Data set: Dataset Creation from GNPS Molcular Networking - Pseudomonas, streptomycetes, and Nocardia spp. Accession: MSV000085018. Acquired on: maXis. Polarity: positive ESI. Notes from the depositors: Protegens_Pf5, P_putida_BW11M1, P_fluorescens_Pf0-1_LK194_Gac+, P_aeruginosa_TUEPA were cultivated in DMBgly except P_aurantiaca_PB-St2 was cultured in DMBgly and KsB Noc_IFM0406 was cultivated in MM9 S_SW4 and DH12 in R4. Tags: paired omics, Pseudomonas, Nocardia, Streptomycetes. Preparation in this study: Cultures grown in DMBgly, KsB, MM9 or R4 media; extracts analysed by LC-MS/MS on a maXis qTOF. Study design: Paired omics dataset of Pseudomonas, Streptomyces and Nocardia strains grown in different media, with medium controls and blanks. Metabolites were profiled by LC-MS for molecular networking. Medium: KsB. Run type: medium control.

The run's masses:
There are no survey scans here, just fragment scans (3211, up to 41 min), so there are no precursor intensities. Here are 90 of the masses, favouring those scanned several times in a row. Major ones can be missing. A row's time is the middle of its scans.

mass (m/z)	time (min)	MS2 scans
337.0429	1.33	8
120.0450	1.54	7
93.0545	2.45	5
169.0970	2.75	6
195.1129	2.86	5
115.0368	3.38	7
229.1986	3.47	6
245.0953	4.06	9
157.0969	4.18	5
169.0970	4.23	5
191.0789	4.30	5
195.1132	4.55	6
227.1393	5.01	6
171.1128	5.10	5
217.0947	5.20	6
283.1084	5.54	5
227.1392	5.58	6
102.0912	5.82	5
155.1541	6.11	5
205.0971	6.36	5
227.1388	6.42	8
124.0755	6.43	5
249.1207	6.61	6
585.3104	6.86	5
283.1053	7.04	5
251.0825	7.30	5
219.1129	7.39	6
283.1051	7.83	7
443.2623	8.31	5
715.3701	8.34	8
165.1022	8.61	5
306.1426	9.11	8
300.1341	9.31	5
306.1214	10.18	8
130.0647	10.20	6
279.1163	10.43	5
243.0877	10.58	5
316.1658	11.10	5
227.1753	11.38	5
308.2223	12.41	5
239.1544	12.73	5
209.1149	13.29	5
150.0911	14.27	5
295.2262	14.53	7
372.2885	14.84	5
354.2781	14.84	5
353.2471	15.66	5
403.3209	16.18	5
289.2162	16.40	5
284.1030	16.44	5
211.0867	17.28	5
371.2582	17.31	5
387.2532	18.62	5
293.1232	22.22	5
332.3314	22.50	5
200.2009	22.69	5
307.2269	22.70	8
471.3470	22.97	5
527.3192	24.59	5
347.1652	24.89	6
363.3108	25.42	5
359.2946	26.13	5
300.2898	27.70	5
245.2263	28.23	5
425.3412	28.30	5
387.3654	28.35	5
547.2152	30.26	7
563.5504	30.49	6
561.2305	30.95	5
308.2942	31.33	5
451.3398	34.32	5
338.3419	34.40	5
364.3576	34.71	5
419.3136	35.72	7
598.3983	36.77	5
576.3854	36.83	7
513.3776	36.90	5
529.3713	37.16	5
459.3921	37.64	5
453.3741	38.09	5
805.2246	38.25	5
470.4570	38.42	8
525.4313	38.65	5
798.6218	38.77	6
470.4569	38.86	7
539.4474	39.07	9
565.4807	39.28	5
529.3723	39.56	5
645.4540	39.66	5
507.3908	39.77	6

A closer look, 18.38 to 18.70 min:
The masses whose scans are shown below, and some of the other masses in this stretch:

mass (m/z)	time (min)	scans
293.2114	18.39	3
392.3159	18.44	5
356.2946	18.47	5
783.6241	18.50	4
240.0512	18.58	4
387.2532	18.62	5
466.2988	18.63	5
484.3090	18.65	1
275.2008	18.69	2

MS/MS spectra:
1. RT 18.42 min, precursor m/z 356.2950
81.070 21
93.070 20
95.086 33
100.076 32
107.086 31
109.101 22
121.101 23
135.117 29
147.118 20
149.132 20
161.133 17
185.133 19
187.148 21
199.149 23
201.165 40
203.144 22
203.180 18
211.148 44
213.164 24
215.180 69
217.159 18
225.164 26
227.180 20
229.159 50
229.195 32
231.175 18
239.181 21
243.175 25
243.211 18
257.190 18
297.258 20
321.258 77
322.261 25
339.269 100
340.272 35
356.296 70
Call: The ion is C24H38NO+. Class: Steroids and steroid derivatives.
Annotated peaks: 81.070: C6H9+ | 93.070: C7H9+ | 95.086: C7H11+ | 100.076: C5H10NO+ | 107.086: C8H11+ | 109.101: C8H13+ | 121.101: C9H13+ | 135.117: C10H15+ | 147.118: C11H15+ | 149.132: C11H17+ | 161.133: C12H17+ | 185.133: C14H17+ | 187.148: C14H19+ | 199.149: C15H19+ | 201.165: C15H21+ | 203.144: C14H19O+ | 203.180: C15H23+ | 211.148: C16H19+ | 213.164: C16H21+ | 215.180: C16H23+ | 217.159: C15H21O+ | 225.164: C17H21+ | 227.180: C17H23+ | 229.159: C16H21O+ | 229.195: C17H25+ | 231.175: C16H23O+ | 239.181: C18H23+ | 243.175: C17H23O+ | 243.211: C18H27+ | 257.190: C18H25O+ | 297.258: C22H33+ | 321.258: C24H33+ | 339.269: C24H35O+ | 356.296: C24H38NO+ precursor

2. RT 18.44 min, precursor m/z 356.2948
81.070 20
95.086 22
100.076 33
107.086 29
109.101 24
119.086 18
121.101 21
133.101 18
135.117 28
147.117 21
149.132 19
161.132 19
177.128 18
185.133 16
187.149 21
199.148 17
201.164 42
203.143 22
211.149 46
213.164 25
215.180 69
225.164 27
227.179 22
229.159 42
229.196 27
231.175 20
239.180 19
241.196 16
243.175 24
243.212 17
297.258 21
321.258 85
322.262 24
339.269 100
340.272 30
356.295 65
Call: The ion is C24H38NO+.
Annotated peaks: 81.070: C6H9+ | 95.086: C7H11+ | 100.076: C5H10NO+ | 107.086: C8H11+ | 109.101: C8H13+ | 119.086: C9H11+ | 121.101: C9H13+ | 133.101: C10H13+ | 135.117: C10H15+ | 147.117: C11H15+ | 149.132: C11H17+ | 161.132: C12H17+ | 177.128: C12H17O+ | 185.133: C14H17+ | 187.149: C14H19+ | 199.148: C15H19+ | 201.164: C15H21+ | 203.143: C14H19O+ | 211.149: C16H19+ | 213.164: C16H21+ | 215.180: C16H23+ | 225.164: C17H21+ | 227.179: C17H23+ | 229.159: C16H21O+ | 229.196: C17H25+ | 231.175: C16H23O+ | 239.180: C18H23+ | 241.196: C18H25+ | 243.175: C17H23O+ | 243.212: C18H27+ | 297.258: C22H33+ | 321.258: C24H33+ | 339.269: C24H35O+ | 356.295: C24H38NO+ precursor

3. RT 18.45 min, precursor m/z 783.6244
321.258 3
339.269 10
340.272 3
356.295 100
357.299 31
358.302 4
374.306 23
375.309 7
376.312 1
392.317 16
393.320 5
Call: The ion is C48H83N2O6+. Class: Steroids and steroid derivatives.
Annotated peaks: 339.269: C24H35O+ | 356.295: C24H38NO+ | 374.306: C24H40NO2+ | 392.317: C24H42NO3+
Possible structures for C24H41NO3 [2M+H]+ (probability): CC(CCC(N)=O)C1CCC2C3C(O)CC4CC(O)CCC4(C)C3CCC12C (0.21) | CC(CCC(N)=O)C1CCC2C3CC(O)C4CC(O)CCC4(C)C3CCC12C (in silico) (0.16) | none of these (0.63)

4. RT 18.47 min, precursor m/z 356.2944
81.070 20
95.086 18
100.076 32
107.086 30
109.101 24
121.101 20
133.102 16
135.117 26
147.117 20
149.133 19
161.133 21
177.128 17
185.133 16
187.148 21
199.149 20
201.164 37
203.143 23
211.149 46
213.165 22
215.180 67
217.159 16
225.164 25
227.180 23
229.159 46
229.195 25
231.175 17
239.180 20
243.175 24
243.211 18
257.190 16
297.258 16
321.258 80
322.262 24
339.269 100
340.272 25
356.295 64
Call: The ion is C24H38NO+. Class: Steroids and steroid derivatives.
Annotated peaks: 81.070: C6H9+ | 95.086: C7H11+ | 100.076: C5H10NO+ | 107.086: C8H11+ | 109.101: C8H13+ | 121.101: C9H13+ | 133.102: C10H13+ | 135.117: C10H15+ | 147.117: C11H15+ | 149.133: C11H17+ | 161.133: C12H17+ | 177.128: C12H17O+ | 185.133: C14H17+ | 187.148: C14H19+ | 199.149: C15H19+ | 201.164: C15H21+ | 203.143: C14H19O+ | 211.149: C16H19+ | 213.165: C16H21+ | 215.180: C16H23+ | 217.159: C15H21O+ | 225.164: C17H21+ | 227.180: C17H23+ | 229.159: C16H21O+ | 229.195: C17H25+ | 231.175: C16H23O+ | 239.180: C18H23+ | 243.175: C17H23O+ | 243.211: C18H27+ | 257.190: C18H25O+ | 297.258: C22H33+ | 321.258: C24H33+ | 339.269: C24H35O+ | 356.295: C24H38NO+ precursor

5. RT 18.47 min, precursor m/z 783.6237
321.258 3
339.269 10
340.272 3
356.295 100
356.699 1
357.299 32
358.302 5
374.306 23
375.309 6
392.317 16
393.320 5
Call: The ion is C48H83N2O6+. Class: Steroids and steroid derivatives.
Annotated peaks: 339.269: C24H35O+ | 356.295: C24H38NO+ | 374.306: C24H40NO2+ | 392.317: C24H42NO3+
Possible structures for C24H41NO3 [2M+H]+ (probability): CC(CCC(N)=O)C1CCC2C3C(O)CC4CC(O)CCC4(C)C3CCC12C (0.21) | CC(CCC(N)=O)C1CCC2C3CC(O)C4CC(O)CCC4(C)C3CCC12C (in silico) (0.16) | none of these (0.63)

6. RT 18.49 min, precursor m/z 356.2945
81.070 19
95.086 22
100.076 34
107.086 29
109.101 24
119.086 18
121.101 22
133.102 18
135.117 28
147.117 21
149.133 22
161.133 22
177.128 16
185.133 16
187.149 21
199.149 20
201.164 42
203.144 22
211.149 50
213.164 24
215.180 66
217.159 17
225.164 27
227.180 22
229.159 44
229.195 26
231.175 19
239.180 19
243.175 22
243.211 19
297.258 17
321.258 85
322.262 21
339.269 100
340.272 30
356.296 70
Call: The ion is C24H38NO+.
Annotated peaks: 81.070: C6H9+ | 95.086: C7H11+ | 100.076: C5H10NO+ | 107.086: C8H11+ | 109.101: C8H13+ | 119.086: C9H11+ | 121.101: C9H13+ | 133.102: C10H13+ | 135.117: C10H15+ | 147.117: C11H15+ | 149.133: C11H17+ | 161.133: C12H17+ | 177.128: C12H17O+ | 185.133: C14H17+ | 187.149: C14H19+ | 199.149: C15H19+ | 201.164: C15H21+ | 203.144: C14H19O+ | 211.149: C16H19+ | 213.164: C16H21+ | 215.180: C16H23+ | 217.159: C15H21O+ | 225.164: C17H21+ | 227.180: C17H23+ | 229.159: C16H21O+ | 229.195: C17H25+ | 231.175: C16H23O+ | 239.180: C18H23+ | 243.175: C17H23O+ | 243.211: C18H27+ | 297.258: C22H33+ | 321.258: C24H33+ | 339.269: C24H35O+ | 356.296: C24H38NO+ precursor

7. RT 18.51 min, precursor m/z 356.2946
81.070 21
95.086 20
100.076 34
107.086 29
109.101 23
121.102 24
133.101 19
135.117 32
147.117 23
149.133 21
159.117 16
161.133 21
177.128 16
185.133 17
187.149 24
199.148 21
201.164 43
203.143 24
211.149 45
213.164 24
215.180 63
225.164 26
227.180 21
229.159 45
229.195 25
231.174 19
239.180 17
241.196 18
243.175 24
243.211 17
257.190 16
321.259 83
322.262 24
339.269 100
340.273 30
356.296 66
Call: The ion is C24H38NO+. Class: Steroids and steroid derivatives.
Annotated peaks: 81.070: C6H9+ | 95.086: C7H11+ | 100.076: C5H10NO+ | 107.086: C8H11+ | 109.101: C8H13+ | 121.102: C9H13+ | 133.101: C10H13+ | 135.117: C10H15+ | 147.117: C11H15+ | 149.133: C11H17+ | 159.117: C12H15+ | 161.133: C12H17+ | 177.128: C12H17O+ | 185.133: C14H17+ | 187.149: C14H19+ | 199.148: C15H19+ | 201.164: C15H21+ | 203.143: C14H19O+ | 211.149: C16H19+ | 213.164: C16H21+ | 215.180: C16H23+ | 225.164: C17H21+ | 227.180: C17H23+ | 229.159: C16H21O+ | 229.195: C17H25+ | 231.174: C16H23O+ | 239.180: C18H23+ | 241.196: C18H25+ | 243.175: C17H23O+ | 243.211: C18H27+ | 257.190: C18H25O+ | 321.259: C24H33+ | 339.269: C24H35O+ | 356.296: C24H38NO+ precursor

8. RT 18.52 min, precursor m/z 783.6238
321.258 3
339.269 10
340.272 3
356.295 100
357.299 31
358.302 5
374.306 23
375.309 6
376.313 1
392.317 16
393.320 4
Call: The ion is C48H83N2O6+. Class: Steroids and steroid derivatives.
Annotated peaks: 339.269: C24H35O+ | 356.295: C24H38NO+ | 374.306: C24H40NO2+ | 392.317: C24H42NO3+
Possible structures for C24H41NO3 [2M+H]+ (probability): CC(CCC(N)=O)C1CCC2C3C(O)CC4CC(O)CCC4(C)C3CCC12C (0.21) | CC(CCC(N)=O)C1CCC2C3CC(O)C4CC(O)CCC4(C)C3CCC12C (in silico) (0.16) | none of these (0.63)

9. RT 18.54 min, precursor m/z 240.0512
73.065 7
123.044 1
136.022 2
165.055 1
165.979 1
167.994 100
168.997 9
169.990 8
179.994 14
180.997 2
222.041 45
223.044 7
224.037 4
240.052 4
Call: Likely formula C11H13NOS2 ([M+H]+, ion C11H14NOS2+). Class: Benzothiazoles.
Annotated peaks: 73.065: C4H9O+ | 167.994: C7H6NS2+ | 179.994: C8H6NS2+ | 222.041: C11H12NS2+ | 240.052: C11H14NOS2+ precursor
Possible structures for C11H13NOS2 [M+H]+ (probability): 3-(1,3-benzothiazol-2-ylsulfanyl)butan-2-ol, CC(O)C(C)Sc1nc2ccccc2s1 (0.23) | 1-(1,3-benzothiazol-2-ylsulfanyl)butan-2-ol, CCC(O)CSc1nc2ccccc2s1 (0.16) | 4-(1,3-benzothiazol-2-ylsulfanyl)butan-2-ol, CC(O)CCSc1nc2ccccc2s1 (0.05) | none of these (0.56)

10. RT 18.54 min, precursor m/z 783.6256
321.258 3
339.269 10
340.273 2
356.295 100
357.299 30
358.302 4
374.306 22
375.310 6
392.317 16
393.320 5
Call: The ion is C48H83N2O6+.
Annotated peaks: 339.269: C24H35O+ | 356.295: C24H38NO+ | 374.306: C24H40NO2+ | 392.317: C24H42NO3+
Possible structures for C24H41NO3 [2M+H]+ (probability): CC(CCC(N)=O)C1CCC2C3C(O)CC4CC(O)CCC4(C)C3CCC12C (0.21) | CC(CCC(N)=O)C1CCC2C3CC(O)C4CC(O)CCC4(C)C3CCC12C (in silico) (0.16) | none of these (0.63)

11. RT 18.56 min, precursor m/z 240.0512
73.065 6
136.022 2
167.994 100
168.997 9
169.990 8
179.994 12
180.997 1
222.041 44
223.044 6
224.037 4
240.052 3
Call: Likely formula C11H13NOS2 ([M+H]+, ion C11H14NOS2+). Class: Benzothiazoles.
Annotated peaks: 73.065: C4H9O+ | 167.994: C7H6NS2+ | 179.994: C8H6NS2+ | 222.041: C11H12NS2+ | 240.052: C11H14NOS2+ precursor
Possible structures for C11H13NOS2 [M+H]+ (probability): 3-(1,3-benzothiazol-2-ylsulfanyl)butan-2-ol, CC(O)C(C)Sc1nc2ccccc2s1 (0.23) | 1-(1,3-benzothiazol-2-ylsulfanyl)butan-2-ol, CCC(O)CSc1nc2ccccc2s1 (0.16) | 4-(1,3-benzothiazol-2-ylsulfanyl)butan-2-ol, CC(O)CCSc1nc2ccccc2s1 (0.05) | none of these (0.56)

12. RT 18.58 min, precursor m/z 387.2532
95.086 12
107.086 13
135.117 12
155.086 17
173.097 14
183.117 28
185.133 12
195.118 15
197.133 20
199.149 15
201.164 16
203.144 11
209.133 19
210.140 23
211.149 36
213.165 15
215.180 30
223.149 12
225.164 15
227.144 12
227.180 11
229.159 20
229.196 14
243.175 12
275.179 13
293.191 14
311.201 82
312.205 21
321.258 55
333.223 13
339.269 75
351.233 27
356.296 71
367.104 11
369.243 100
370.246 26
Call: Tentative composition C24H35O4+.
Annotated peaks: 95.086: C7H11+ | 107.086: C8H11+ | 135.117: C10H15+ | 155.086: C12H11+ | 173.097: C12H13O+ | 183.117: C14H15+ | 185.133: C14H17+ | 195.118: C15H15+ | 197.133: C15H17+ | 199.149: C15H19+ | 201.164: C15H21+ | 203.144: C14H19O+ | 209.133: C16H17+ | 210.140: C16H18+• | 211.149: C16H19+ | 213.165: C16H21+ | 215.180: C16H23+ | 223.149: C17H19+ | 225.164: C17H21+ | 227.144: C16H19O+ | 227.180: C17H23+ | 229.159: C16H21O+ | 229.196: C17H25+ | 243.175: C17H23O+ | 275.179: C21H23+ | 293.191: C21H25O+ | 311.201: C21H27O2+ | 333.223: C24H29O+ | 351.233: C24H31O2+ | 369.243: C24H33O3+

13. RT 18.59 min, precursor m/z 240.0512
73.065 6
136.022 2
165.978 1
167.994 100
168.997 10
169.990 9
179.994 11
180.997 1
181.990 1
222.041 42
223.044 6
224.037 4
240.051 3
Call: Likely formula C11H13NOS2 ([M+H]+, ion C11H14NOS2+). Class: Benzothiazoles.
Annotated peaks: 73.065: C4H9O+ | 167.994: C7H6NS2+ | 179.994: C8H6NS2+ | 222.041: C11H12NS2+ | 240.051: C11H14NOS2+ precursor
Possible structures for C11H13NOS2 [M+H]+ (probability): 3-(1,3-benzothiazol-2-ylsulfanyl)butan-2-ol, CC(O)C(C)Sc1nc2ccccc2s1 (0.23) | 1-(1,3-benzothiazol-2-ylsulfanyl)butan-2-ol, CCC(O)CSc1nc2ccccc2s1 (0.16) | 4-(1,3-benzothiazol-2-ylsulfanyl)butan-2-ol, CC(O)CCSc1nc2ccccc2s1 (0.05) | none of these (0.56)

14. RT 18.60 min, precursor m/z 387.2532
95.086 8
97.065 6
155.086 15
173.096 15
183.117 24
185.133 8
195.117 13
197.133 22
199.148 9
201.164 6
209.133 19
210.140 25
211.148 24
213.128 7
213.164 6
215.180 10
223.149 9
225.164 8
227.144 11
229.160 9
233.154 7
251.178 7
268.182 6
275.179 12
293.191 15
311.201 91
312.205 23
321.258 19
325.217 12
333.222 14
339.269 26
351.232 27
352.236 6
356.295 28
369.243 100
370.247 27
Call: The ion is C24H35O4+.
Annotated peaks: 95.086: C7H11+ | 97.065: C6H9O+ | 155.086: C12H11+ | 173.096: C12H13O+ | 183.117: C14H15+ | 185.133: C14H17+ | 195.117: C15H15+ | 197.133: C15H17+ | 199.148: C15H19+ | 201.164: C15H21+ | 209.133: C16H17+ | 210.140: C16H18+• | 211.148: C16H19+ | 213.128: C15H17O+ | 213.164: C16H21+ | 215.180: C16H23+ | 223.149: C17H19+ | 225.164: C17H21+ | 227.144: C16H19O+ | 229.160: C16H21O+ | 233.154: C15H21O2+ | 275.179: C21H23+ | 293.191: C21H25O+ | 311.201: C21H27O2+ | 325.217: C22H29O2+ | 333.222: C24H29O+ | 351.232: C24H31O2+ | 369.243: C24H33O3+

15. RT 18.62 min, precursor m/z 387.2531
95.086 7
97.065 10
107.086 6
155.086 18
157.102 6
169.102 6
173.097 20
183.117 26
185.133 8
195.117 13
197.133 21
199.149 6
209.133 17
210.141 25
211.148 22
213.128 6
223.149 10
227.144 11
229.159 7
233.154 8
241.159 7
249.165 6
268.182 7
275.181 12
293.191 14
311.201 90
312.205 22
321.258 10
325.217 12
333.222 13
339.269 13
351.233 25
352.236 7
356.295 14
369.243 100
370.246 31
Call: The ion is C24H35O4+.
Annotated peaks: 95.086: C7H11+ | 97.065: C6H9O+ | 107.086: C8H11+ | 155.086: C12H11+ | 157.102: C12H13+ | 169.102: C13H13+ | 173.097: C12H13O+ | 183.117: C14H15+ | 185.133: C14H17+ | 195.117: C15H15+ | 197.133: C15H17+ | 199.149: C15H19+ | 209.133: C16H17+ | 210.141: C16H18+• | 211.148: C16H19+ | 213.128: C15H17O+ | 223.149: C17H19+ | 227.144: C16H19O+ | 229.159: C16H21O+ | 233.154: C15H21O2+ | 241.159: C17H21O+ | 275.181: C21H23+ | 293.191: C21H25O+ | 311.201: C21H27O2+ | 325.217: C22H29O2+ | 333.222: C24H29O+ | 351.233: C24H31O2+ | 369.243: C24H33O3+
Possible structures (probability): 12alpha-hydroxy-3-oxochola-4,6-dien-24-oate, CC(CCC(=O)O)C1CCC2C3C=CC4=CC(=O)CCC4(C)C3CC(O)C12C as [M+H]+ (0.30) | 7alpha,12alpha-dihydroxy-3-oxochol-4-en-24-oate, CC(CCC(=O)O)C1CCC2C3C(O)CC4=CC(=O)CCC4(C)C3CC(O)C12C as [M+H-H2O]+ (0.05) | none of these (0.65)

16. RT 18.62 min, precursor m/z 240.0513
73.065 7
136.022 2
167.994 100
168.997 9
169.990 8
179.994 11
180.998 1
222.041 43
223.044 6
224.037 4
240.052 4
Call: Likely formula C11H13NOS2 ([M+H]+, ion C11H14NOS2+). Class: Benzothiazoles.
Annotated peaks: 73.065: C4H9O+ | 167.994: C7H6NS2+ | 179.994: C8H6NS2+ | 222.041: C11H12NS2+ | 240.052: C11H14NOS2+ precursor
Possible structures for C11H13NOS2 [M+H]+ (probability): 3-(1,3-benzothiazol-2-ylsulfanyl)butan-2-ol, CC(O)C(C)Sc1nc2ccccc2s1 (0.23) | 1-(1,3-benzothiazol-2-ylsulfanyl)butan-2-ol, CCC(O)CSc1nc2ccccc2s1 (0.16) | 4-(1,3-benzothiazol-2-ylsulfanyl)butan-2-ol, CC(O)CCSc1nc2ccccc2s1 (0.05) | none of these (0.56)

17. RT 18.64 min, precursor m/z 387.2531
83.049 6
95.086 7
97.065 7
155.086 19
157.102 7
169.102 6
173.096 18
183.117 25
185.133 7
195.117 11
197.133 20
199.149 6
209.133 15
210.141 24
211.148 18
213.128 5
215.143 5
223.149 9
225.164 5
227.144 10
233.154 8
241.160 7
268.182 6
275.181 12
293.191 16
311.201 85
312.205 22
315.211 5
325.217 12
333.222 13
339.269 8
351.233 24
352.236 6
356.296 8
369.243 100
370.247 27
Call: The ion is C24H35O4+. Class: Steroids and steroid derivatives.
Annotated peaks: 83.049: C5H7O+ | 95.086: C7H11+ | 97.065: C6H9O+ | 155.086: C12H11+ | 157.102: C12H13+ | 169.102: C13H13+ | 173.096: C12H13O+ | 183.117: C14H15+ | 185.133: C14H17+ | 195.117: C15H15+ | 197.133: C15H17+ | 199.149: C15H19+ | 209.133: C16H17+ | 210.141: C16H18+• | 211.148: C16H19+ | 213.128: C15H17O+ | 215.143: C15H19O+ | 223.149: C17H19+ | 225.164: C17H21+ | 227.144: C16H19O+ | 233.154: C15H21O2+ | 241.160: C17H21O+ | 275.181: C21H23+ | 293.191: C21H25O+ | 311.201: C21H27O2+ | 315.211: C24H27+ | 325.217: C22H29O2+ | 333.222: C24H29O+ | 351.233: C24H31O2+ | 369.243: C24H33O3+

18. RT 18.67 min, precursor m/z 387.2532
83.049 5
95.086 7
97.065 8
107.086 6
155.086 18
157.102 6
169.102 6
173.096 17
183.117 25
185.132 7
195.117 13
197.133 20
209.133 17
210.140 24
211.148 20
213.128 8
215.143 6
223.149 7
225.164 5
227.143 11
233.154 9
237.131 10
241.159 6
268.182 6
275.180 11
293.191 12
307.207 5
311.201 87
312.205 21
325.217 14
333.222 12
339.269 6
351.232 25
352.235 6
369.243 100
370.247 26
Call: The ion is C24H35O4+. Class: Steroids and steroid derivatives.
Annotated peaks: 83.049: C5H7O+ | 95.086: C7H11+ | 97.065: C6H9O+ | 107.086: C8H11+ | 155.086: C12H11+ | 157.102: C12H13+ | 169.102: C13H13+ | 173.096: C12H13O+ | 183.117: C14H15+ | 185.132: C14H17+ | 195.117: C15H15+ | 197.133: C15H17+ | 209.133: C16H17+ | 210.140: C16H18+• | 211.148: C16H19+ | 213.128: C15H17O+ | 215.143: C15H19O+ | 223.149: C17H19+ | 225.164: C17H21+ | 227.143: C16H19O+ | 233.154: C15H21O2+ | 241.159: C17H21O+ | 275.180: C21H23+ | 293.191: C21H25O+ | 307.207: C22H27O+ | 311.201: C21H27O2+ | 325.217: C22H29O2+ | 333.222: C24H29O+ | 351.232: C24H31O2+ | 369.243: C24H33O3+

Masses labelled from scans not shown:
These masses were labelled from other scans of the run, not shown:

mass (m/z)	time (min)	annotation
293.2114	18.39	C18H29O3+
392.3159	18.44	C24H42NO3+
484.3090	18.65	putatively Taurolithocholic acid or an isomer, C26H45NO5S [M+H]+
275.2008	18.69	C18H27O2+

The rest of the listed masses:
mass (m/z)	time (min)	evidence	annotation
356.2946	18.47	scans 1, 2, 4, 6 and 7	C24H38NO+
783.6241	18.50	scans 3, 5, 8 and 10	C48H83N2O6+
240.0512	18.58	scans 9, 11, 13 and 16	probably C11H13NOS2 [M+H]+
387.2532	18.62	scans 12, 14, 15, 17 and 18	tentatively C24H35O4+
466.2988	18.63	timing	probably [M+H-H2O]+ of the molecule that gives 484.3090 (putatively Taurolithocholic acid or an isomer)

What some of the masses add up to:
- At 18.65 min, 2 masses probably come from one molecule, putatively Taurolithocholic acid or an isomer (C26H45NO5S): 484.3090 [M+H]+ and 466.2988 [M+H-H2O]+.